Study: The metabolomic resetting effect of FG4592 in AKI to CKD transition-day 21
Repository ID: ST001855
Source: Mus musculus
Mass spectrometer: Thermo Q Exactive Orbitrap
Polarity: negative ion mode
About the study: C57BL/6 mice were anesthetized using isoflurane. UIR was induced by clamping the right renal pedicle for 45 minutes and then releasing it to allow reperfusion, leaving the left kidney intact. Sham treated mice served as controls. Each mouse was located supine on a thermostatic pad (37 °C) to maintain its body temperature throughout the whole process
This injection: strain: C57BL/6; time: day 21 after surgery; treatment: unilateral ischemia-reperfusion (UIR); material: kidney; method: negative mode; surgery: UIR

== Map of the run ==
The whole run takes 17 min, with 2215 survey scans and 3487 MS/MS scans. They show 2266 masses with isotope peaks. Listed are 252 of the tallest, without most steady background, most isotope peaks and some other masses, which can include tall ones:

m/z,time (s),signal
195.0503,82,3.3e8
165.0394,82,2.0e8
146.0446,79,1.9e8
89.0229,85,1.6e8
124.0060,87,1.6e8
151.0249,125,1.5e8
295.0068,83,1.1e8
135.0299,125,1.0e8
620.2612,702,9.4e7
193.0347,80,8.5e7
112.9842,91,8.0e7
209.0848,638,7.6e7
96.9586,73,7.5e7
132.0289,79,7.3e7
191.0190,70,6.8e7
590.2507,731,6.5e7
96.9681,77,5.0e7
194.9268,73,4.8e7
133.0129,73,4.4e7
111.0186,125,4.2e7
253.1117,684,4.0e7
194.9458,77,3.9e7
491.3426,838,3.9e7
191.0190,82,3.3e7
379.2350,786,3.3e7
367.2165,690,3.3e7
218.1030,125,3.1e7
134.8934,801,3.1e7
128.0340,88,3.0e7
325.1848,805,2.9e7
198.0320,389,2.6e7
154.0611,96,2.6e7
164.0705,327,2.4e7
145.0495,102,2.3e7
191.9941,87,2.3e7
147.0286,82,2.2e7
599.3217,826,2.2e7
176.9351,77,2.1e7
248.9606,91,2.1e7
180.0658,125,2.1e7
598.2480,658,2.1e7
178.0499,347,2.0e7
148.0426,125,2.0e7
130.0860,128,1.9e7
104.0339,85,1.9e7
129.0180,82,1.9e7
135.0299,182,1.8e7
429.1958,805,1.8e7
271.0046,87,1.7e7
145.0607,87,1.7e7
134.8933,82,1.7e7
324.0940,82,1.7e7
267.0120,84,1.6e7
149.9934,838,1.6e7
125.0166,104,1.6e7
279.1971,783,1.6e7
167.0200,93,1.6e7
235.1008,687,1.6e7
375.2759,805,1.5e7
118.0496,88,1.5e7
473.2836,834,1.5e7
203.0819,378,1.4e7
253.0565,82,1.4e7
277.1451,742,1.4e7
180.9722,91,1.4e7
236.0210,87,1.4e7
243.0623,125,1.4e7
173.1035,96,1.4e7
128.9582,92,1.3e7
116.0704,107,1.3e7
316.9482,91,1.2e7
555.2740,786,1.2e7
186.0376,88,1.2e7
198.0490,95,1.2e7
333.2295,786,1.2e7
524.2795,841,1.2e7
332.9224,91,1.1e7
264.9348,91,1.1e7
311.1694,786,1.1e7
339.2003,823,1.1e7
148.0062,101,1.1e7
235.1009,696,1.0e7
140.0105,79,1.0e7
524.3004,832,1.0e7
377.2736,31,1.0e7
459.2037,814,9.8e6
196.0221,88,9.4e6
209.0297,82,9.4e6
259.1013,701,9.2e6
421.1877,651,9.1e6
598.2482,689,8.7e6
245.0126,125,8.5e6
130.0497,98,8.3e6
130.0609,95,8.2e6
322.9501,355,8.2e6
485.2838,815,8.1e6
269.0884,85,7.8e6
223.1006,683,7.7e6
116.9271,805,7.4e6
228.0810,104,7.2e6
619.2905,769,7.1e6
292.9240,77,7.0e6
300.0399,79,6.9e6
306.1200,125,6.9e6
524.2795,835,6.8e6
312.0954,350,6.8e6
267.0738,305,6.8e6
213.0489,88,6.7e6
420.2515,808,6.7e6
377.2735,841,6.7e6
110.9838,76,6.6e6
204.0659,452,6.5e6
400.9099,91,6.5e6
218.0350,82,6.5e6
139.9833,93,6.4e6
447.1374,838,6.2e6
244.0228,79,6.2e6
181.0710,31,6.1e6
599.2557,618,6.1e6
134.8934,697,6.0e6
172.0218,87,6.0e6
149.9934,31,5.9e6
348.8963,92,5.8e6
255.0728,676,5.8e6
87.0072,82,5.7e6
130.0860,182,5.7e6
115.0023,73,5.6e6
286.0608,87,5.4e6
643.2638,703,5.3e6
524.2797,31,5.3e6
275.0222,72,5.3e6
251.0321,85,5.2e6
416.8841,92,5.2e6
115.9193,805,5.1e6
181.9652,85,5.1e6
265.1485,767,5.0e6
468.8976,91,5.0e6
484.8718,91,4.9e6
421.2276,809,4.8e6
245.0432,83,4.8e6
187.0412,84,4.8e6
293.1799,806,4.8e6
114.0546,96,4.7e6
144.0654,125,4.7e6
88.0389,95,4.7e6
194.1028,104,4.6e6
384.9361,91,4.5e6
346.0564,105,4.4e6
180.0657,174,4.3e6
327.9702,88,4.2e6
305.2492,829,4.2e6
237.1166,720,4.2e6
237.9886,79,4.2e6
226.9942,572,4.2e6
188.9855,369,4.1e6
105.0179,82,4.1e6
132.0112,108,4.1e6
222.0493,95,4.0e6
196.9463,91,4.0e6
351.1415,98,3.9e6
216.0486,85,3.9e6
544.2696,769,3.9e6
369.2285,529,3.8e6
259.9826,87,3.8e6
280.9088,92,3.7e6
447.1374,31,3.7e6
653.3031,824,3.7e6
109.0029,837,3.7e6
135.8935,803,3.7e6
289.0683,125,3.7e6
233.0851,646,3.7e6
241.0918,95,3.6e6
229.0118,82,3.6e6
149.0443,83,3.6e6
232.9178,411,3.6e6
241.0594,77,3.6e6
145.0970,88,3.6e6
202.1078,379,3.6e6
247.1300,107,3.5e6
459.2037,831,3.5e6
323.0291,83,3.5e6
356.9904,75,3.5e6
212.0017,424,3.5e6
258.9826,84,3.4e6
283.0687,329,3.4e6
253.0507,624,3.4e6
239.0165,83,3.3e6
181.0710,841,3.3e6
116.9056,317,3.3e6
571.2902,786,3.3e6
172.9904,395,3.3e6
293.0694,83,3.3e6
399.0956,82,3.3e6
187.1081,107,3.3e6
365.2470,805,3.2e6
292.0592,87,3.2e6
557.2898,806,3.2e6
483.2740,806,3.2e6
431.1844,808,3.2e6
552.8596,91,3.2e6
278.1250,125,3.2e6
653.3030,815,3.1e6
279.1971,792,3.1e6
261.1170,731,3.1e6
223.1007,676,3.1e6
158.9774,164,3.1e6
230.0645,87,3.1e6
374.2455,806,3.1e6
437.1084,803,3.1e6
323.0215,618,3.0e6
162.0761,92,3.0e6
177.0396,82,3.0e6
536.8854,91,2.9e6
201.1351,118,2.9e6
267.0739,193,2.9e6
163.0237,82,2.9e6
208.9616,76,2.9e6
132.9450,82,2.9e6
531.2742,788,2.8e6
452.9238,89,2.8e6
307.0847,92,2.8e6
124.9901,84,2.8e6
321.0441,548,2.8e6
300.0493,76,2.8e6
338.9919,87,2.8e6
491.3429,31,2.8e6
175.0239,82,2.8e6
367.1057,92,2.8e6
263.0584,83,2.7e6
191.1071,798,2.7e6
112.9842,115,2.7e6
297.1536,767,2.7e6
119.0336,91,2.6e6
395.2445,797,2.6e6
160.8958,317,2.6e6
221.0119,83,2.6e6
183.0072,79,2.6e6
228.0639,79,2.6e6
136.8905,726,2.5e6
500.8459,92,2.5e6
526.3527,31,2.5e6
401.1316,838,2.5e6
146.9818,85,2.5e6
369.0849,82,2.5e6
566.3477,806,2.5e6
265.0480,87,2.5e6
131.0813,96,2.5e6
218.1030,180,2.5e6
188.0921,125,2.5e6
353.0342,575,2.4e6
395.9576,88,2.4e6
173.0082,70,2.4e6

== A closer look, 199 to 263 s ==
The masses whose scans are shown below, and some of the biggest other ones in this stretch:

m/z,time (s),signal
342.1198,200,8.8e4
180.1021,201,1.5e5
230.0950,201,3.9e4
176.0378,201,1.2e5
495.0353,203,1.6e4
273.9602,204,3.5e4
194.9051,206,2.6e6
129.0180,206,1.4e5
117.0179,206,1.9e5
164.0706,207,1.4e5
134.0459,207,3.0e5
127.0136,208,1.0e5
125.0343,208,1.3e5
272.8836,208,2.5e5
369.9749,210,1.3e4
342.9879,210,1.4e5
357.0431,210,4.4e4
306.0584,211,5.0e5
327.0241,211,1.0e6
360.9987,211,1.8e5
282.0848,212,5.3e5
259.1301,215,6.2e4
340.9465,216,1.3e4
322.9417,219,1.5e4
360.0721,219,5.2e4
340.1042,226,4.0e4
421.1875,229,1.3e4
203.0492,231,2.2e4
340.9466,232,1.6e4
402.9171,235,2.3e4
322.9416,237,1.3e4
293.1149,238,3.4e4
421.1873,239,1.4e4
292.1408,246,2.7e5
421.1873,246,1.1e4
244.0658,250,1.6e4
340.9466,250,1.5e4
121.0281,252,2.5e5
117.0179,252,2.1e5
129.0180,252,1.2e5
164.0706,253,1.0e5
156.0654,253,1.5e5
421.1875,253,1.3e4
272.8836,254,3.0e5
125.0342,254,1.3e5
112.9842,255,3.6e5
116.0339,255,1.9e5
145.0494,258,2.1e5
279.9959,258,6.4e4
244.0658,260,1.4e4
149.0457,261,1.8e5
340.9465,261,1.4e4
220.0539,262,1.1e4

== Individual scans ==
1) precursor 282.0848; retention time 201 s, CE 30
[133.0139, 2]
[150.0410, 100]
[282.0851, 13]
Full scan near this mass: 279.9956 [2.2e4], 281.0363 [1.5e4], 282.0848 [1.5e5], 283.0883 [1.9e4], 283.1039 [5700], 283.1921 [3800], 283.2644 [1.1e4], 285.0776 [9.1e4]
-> [M-H]- of C10H13N5O5; probably Guanosine, Nc1nc2c(ncn2C2OC(CO)C(O)C2O)c(=O)[nH]1 or a near isomer. Confidence 0.79.
Assigned peaks:
- 150.0410 C5H4N5O- loss of C5H8O4
Possible structures for C10H13N5O5 [M-H]- (probability):
- Guanosine, Nc1nc2c(ncn2C2OC(CO)C(O)C2O)c(=O)[nH]1 (0.21)
- Nc1nc2c(ncn2C2(O)COC(CO)C2O)c(=O)[nH]1 (0.05)
- something else (0.74)

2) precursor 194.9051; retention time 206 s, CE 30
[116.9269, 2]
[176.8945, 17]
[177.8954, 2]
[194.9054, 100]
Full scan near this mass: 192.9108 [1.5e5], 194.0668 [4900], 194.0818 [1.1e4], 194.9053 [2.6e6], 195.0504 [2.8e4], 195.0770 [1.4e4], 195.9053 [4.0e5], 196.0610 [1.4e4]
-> Reads as inorganic or metal-containing ion. Confidence 0.80.

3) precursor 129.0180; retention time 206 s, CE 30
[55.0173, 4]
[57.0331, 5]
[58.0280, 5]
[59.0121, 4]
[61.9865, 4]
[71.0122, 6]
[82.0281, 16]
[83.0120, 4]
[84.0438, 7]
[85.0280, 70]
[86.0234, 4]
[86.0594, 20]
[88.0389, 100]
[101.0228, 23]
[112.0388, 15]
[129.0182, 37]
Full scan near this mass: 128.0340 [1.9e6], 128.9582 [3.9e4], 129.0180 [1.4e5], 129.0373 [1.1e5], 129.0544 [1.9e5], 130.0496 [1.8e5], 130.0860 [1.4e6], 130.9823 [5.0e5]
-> Ion formula C5H5O4-; adduct and structure open. A better scan would help confirm this. The spectrum may be mixed.

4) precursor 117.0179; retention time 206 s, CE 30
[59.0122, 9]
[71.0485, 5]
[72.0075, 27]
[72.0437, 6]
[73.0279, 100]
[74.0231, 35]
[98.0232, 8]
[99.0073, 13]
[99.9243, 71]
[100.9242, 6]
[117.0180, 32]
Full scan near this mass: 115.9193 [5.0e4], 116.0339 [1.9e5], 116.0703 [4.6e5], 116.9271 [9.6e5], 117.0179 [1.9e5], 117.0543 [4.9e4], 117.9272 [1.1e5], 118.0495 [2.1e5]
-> Losses from the precursor: CO2 to 73.0279. Small ions: 73.0279 C3H5O2-, 72.0075 C2H2NO2-, 59.0122 C2H3O2-. No formula scored well. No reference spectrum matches. The spectrum may be mixed.

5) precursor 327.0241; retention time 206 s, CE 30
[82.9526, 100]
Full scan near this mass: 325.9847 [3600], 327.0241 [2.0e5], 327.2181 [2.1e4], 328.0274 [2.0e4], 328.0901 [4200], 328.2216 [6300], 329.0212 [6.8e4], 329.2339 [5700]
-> Reads as inorganic or metal-containing ion. Confidence 0.65.

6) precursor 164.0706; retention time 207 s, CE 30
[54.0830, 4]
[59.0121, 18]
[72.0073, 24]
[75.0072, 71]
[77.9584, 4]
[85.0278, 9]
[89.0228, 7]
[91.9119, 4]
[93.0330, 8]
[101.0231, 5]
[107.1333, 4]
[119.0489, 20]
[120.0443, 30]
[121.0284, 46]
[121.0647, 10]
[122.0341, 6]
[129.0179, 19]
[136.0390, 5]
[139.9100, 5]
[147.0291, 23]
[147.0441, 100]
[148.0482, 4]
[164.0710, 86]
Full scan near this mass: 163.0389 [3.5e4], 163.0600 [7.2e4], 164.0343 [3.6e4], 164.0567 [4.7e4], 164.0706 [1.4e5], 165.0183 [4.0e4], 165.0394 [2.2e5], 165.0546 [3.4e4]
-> [M-H]- of C9H11NO2; probably Phenylalanine, NC(Cc1ccccc1)C(=O)O or a near isomer. Confidence 0.83.
Assigned peaks:
- 164.0710 C9H10NO2- precursor
- 147.0441 C9H7O2- loss of NH3
- 136.0390 C7H6NO2- loss of C2H4
- 121.0647 C8H9O- loss of HNCO
- 121.0284 C7H5O2- loss of C2H5N
- 120.0443 C7H6NO- loss of C2H4O
- 119.0489 C8H7O- loss of CH3NO
- 93.0330 C6H5O- loss of C3H5NO
- 85.0278 C4H5O2- loss of C5H5N
- 72.0073 C2H2NO2- loss of C7H8
- 59.0121 C2H3O2- loss of C7H7N
Possible structures for C9H11NO2 [M-H]- (probability):
- Phenylalanine, NC(Cc1ccccc1)C(=O)O (0.47)
- something else (0.53)

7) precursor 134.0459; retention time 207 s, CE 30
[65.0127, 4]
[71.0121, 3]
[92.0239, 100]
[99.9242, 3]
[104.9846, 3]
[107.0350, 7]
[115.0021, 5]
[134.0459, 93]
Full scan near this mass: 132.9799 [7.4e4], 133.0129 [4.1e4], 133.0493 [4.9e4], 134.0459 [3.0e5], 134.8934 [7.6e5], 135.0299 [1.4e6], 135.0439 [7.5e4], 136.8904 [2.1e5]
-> Ion formula C5H4N5-; adduct and structure open. A better scan would help confirm this. Confidence 0.94.
Assigned peaks:
- 134.0459 C5H4N5- precursor
- 107.0350 C4H3N4- loss of HCN
- 92.0239 C4H2N3- loss of CH2N2

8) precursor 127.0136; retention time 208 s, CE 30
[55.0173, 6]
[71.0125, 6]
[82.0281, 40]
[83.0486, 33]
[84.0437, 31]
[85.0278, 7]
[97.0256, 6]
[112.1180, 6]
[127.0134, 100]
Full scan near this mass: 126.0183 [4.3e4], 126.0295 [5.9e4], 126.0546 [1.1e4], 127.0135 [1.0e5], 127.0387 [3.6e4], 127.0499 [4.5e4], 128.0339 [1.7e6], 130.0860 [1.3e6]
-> Small ions: 71.0125 C3H3O2-, 55.0173 C3H3O-. No formula scored well. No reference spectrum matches.

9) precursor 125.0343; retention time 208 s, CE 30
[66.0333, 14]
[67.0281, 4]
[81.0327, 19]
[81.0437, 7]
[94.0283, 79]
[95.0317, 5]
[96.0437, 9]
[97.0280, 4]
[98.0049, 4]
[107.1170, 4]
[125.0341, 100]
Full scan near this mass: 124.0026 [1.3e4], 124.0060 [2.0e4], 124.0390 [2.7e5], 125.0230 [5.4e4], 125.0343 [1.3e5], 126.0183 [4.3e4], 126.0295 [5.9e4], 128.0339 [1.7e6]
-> C5H5N2O2-; most likely C5H6N2O2 as [M-H]-. No structure assigned.

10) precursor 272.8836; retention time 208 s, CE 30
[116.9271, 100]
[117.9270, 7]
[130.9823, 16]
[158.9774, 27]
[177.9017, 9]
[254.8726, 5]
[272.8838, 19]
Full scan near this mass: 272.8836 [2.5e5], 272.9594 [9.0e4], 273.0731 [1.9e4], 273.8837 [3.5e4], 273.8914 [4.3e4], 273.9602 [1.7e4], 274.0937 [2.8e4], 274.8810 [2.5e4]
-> Reads as inorganic or metal-containing ion. Confidence 0.80.

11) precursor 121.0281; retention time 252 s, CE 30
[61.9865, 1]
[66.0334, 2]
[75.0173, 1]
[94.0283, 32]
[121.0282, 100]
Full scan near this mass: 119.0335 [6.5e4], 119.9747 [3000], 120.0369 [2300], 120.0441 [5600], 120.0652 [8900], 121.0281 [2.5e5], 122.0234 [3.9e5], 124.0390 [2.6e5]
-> Tentative composition C7H5O2-. Possibly formed in the source.

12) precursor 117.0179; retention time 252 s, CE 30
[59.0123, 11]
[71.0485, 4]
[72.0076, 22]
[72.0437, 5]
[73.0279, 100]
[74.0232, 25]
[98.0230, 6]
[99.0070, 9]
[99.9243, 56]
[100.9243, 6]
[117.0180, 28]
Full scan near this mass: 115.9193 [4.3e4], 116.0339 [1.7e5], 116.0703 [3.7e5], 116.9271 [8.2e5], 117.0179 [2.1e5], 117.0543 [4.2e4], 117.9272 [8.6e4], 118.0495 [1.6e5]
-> Losses from the precursor: CO2 to 73.0279. Small ions: 73.0279 C3H5O2-, 72.0076 C2H2NO2-, 59.0123 C2H3O2-. No formula scored well. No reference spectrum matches. The spectrum may be mixed.

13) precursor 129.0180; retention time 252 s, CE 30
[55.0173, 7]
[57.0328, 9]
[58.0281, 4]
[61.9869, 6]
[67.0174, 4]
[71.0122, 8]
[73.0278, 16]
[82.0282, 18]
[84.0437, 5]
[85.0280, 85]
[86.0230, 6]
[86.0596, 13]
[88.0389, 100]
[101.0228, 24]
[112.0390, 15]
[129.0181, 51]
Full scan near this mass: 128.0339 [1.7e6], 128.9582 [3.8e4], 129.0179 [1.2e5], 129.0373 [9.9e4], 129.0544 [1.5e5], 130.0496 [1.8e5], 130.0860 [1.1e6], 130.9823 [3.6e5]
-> Ion formula C5H5O4-; adduct and structure open. A better scan would help confirm this. The spectrum may be mixed.

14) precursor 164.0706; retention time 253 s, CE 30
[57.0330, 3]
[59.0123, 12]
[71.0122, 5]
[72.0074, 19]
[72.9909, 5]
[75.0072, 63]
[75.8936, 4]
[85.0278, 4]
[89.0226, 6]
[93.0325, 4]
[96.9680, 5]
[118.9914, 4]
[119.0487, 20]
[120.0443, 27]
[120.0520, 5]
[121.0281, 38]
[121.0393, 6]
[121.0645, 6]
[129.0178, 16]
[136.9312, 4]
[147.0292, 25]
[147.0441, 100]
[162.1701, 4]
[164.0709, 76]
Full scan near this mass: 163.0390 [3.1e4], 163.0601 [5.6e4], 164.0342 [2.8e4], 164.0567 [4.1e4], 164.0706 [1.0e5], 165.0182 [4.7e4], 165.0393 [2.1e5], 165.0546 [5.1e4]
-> [M-H]- of C9H11NO2; probably Phenylalanine, NC(Cc1ccccc1)C(=O)O or a near isomer. Confidence 0.83. Likely class: Carboxylic acids and derivatives.
Assigned peaks:
- 164.0709 C9H10NO2- precursor
- 147.0441 C9H7O2- loss of NH3
- 121.0645 C8H9O- loss of HNCO
- 121.0281 C7H5O2- loss of C2H5N
- 120.0443 C7H6NO- loss of C2H4O
- 119.0487 C8H7O- loss of CH3NO
- 93.0325 C6H5O- loss of C3H5NO
- 85.0278 C4H5O2- loss of C5H5N
- 72.0074 C2H2NO2- loss of C7H8
- 71.0122 C3H3O2- loss of C6H7N
- 59.0123 C2H3O2- loss of C7H7N
Possible structures for C9H11NO2 [M-H]- (probability):
- Phenylalanine, NC(Cc1ccccc1)C(=O)O (0.48)
- something else (0.52)

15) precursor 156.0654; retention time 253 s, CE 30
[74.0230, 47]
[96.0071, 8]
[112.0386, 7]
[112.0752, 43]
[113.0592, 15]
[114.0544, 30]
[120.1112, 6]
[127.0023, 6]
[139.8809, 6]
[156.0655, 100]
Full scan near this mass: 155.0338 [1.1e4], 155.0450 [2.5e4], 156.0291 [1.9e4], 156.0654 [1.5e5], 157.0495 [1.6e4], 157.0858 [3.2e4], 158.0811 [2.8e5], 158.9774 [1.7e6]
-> Tentative composition C7H10NO3-. Confidence 0.67.
Assigned peaks:
- 156.0655 C7H10NO3- precursor
- 114.0544 C5H8NO2- loss of C2H2O
- 113.0592 C6H9O2- loss of HNCO
- 112.0752 C6H10NO- loss of CO2
- 112.0386 C5H6NO2- loss of C2H4O
- 96.0071 C4H2NO2- loss of C3H8O
- 74.0230 C2H4NO2- loss of C5H6O

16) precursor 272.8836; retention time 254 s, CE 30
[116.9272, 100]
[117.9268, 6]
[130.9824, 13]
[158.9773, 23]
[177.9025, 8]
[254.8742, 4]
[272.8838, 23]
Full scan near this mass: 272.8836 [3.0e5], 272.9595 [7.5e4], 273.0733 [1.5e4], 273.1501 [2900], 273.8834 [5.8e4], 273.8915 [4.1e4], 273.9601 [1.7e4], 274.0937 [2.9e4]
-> Reads as inorganic or metal-containing ion. Confidence 0.80.

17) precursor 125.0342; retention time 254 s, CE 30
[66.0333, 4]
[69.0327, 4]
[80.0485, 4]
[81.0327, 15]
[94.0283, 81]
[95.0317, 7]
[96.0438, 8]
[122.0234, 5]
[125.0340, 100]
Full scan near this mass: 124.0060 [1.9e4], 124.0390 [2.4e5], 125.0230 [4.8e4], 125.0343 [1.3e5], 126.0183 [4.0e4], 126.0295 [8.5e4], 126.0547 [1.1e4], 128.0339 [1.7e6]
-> C5H5N2O2-; most likely C5H6N2O2 as [M-H]-. No structure assigned.

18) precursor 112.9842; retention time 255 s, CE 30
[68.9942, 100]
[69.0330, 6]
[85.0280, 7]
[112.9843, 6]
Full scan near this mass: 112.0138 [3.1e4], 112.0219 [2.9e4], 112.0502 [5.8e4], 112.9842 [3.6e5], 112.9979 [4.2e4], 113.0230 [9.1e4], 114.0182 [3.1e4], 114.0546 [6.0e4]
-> [M-H]- of C2HF3O2, probably Trifluoroacetic acid, O=C(O)C(F)(F)F. Confidence 0.82. Likely class: Carboxylic acids and derivatives.
Assigned peaks:
- 112.9843 C2F3O2- precursor
- 68.9942 CF3- loss of CO2
Possible structures for C2HF3O2 [M-H]- (probability):
- Trifluoroacetic acid, O=C(O)C(F)(F)F (0.82)
- something else (0.18)

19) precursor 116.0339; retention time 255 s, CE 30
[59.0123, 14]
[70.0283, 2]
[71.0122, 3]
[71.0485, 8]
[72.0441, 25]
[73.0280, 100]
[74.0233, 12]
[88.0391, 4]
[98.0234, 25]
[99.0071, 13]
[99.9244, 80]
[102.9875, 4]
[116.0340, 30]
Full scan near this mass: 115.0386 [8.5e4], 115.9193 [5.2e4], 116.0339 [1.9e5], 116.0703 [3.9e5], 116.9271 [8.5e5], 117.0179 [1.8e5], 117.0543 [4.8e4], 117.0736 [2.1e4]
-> Losses from the precursor: HNCO to 73.0280. Small ions: 74.0233 C2H4NO2-, 73.0280 C3H5O2-, 72.0441 C3H6NO-, 59.0123 C2H3O2-. No formula scored well. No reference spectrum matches. The spectrum may be mixed.

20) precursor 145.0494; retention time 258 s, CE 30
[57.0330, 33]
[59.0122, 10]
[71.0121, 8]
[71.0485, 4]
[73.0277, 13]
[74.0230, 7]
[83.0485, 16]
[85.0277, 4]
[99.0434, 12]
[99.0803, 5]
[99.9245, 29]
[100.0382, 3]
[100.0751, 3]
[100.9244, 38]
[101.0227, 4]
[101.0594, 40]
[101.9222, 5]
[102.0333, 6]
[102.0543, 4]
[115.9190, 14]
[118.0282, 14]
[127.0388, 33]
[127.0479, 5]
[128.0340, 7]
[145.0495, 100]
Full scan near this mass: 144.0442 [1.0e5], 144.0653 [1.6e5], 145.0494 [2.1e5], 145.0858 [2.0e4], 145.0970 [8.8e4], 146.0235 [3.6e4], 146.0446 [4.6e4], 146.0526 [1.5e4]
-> Losses from the precursor: H2O to 127.0388, CO2 to 101.0594, CH2O2 to 99.0434, C2H4O2 to 85.0277. Small ions: 74.0230 C2H4NO2-, 73.0277 C3H5O2-, 71.0121 C3H3O2-, 59.0122 C2H3O2-, 57.0330 C3H5O-. Often a marker: 74.0230 (glycinate); isomers are possible. No formula scored well. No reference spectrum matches.

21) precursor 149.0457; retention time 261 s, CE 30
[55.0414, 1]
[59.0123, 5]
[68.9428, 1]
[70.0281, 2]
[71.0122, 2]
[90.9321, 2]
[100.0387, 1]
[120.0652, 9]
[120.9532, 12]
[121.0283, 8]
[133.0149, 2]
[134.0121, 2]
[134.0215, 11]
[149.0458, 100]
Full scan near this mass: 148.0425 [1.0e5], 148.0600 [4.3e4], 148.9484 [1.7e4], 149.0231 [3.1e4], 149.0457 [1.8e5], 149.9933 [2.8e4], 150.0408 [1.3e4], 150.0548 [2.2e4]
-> Tentative composition C5H9O5-. Another ion of the same compound would help confirm this.

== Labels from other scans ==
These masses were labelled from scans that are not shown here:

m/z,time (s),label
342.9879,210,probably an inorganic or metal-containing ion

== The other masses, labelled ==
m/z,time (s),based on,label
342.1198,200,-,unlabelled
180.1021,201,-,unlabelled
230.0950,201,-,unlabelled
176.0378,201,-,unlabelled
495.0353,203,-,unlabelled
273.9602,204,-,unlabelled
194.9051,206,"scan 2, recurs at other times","probably an inorganic or metal-containing ion (perhaps background, or a peak's tail)"
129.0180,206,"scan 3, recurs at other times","probably C5H5O4- (the spectrum may be mixed) (perhaps background, or a peak's tail)"
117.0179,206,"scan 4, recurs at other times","unlabelled (perhaps background, or a peak's tail)"
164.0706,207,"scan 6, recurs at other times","likely Phenylalanine or an isomer, C9H11NO2 [M-H]- (perhaps background, or a peak's tail)"
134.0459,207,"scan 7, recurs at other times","probably C5H4N5- (perhaps background, or a peak's tail)"
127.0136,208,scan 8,unlabelled
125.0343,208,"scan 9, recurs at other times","probably C5H6N2O2 [M-H]- (perhaps background, or a peak's tail)"
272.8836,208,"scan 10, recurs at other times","probably an inorganic or metal-containing ion (perhaps background, or a peak's tail)"
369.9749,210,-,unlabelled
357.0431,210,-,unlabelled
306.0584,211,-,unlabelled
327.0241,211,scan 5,probably an inorganic or metal-containing ion
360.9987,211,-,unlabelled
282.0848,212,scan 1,"likely Guanosine or an isomer, C10H13N5O5 [M-H]-"
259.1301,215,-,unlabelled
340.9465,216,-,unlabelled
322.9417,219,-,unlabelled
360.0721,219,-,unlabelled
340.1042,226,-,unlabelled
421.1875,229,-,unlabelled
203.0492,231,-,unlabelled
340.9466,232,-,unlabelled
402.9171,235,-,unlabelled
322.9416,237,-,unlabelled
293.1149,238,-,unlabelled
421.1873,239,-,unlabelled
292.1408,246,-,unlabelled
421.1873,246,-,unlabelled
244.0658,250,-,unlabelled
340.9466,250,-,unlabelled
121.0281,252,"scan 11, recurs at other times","tentatively C7H5O2- (perhaps background, or a peak's tail)"
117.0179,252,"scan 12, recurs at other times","unlabelled (perhaps background, or a peak's tail)"
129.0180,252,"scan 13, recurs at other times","probably C5H5O4- (the spectrum may be mixed) (perhaps background, or a peak's tail)"
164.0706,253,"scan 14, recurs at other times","likely Phenylalanine or an isomer, C9H11NO2 [M-H]- (perhaps background, or a peak's tail)"
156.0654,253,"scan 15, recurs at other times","tentatively C7H10NO3- (perhaps background, or a peak's tail)"
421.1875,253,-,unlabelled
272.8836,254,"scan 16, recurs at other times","probably an inorganic or metal-containing ion (perhaps background, or a peak's tail)"
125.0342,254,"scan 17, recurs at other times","probably C5H6N2O2 [M-H]- (perhaps background, or a peak's tail)"
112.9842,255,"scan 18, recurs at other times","likely Trifluoroacetic acid, C2HF3O2 [M-H]-, usually a lab contaminant (perhaps background, or a peak's tail)"
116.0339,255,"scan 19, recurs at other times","unlabelled (perhaps background, or a peak's tail)"
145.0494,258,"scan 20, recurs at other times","unlabelled (perhaps background, or a peak's tail)"
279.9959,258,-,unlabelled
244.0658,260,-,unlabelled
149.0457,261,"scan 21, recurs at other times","tentatively C5H9O5- (perhaps background, or a peak's tail)"
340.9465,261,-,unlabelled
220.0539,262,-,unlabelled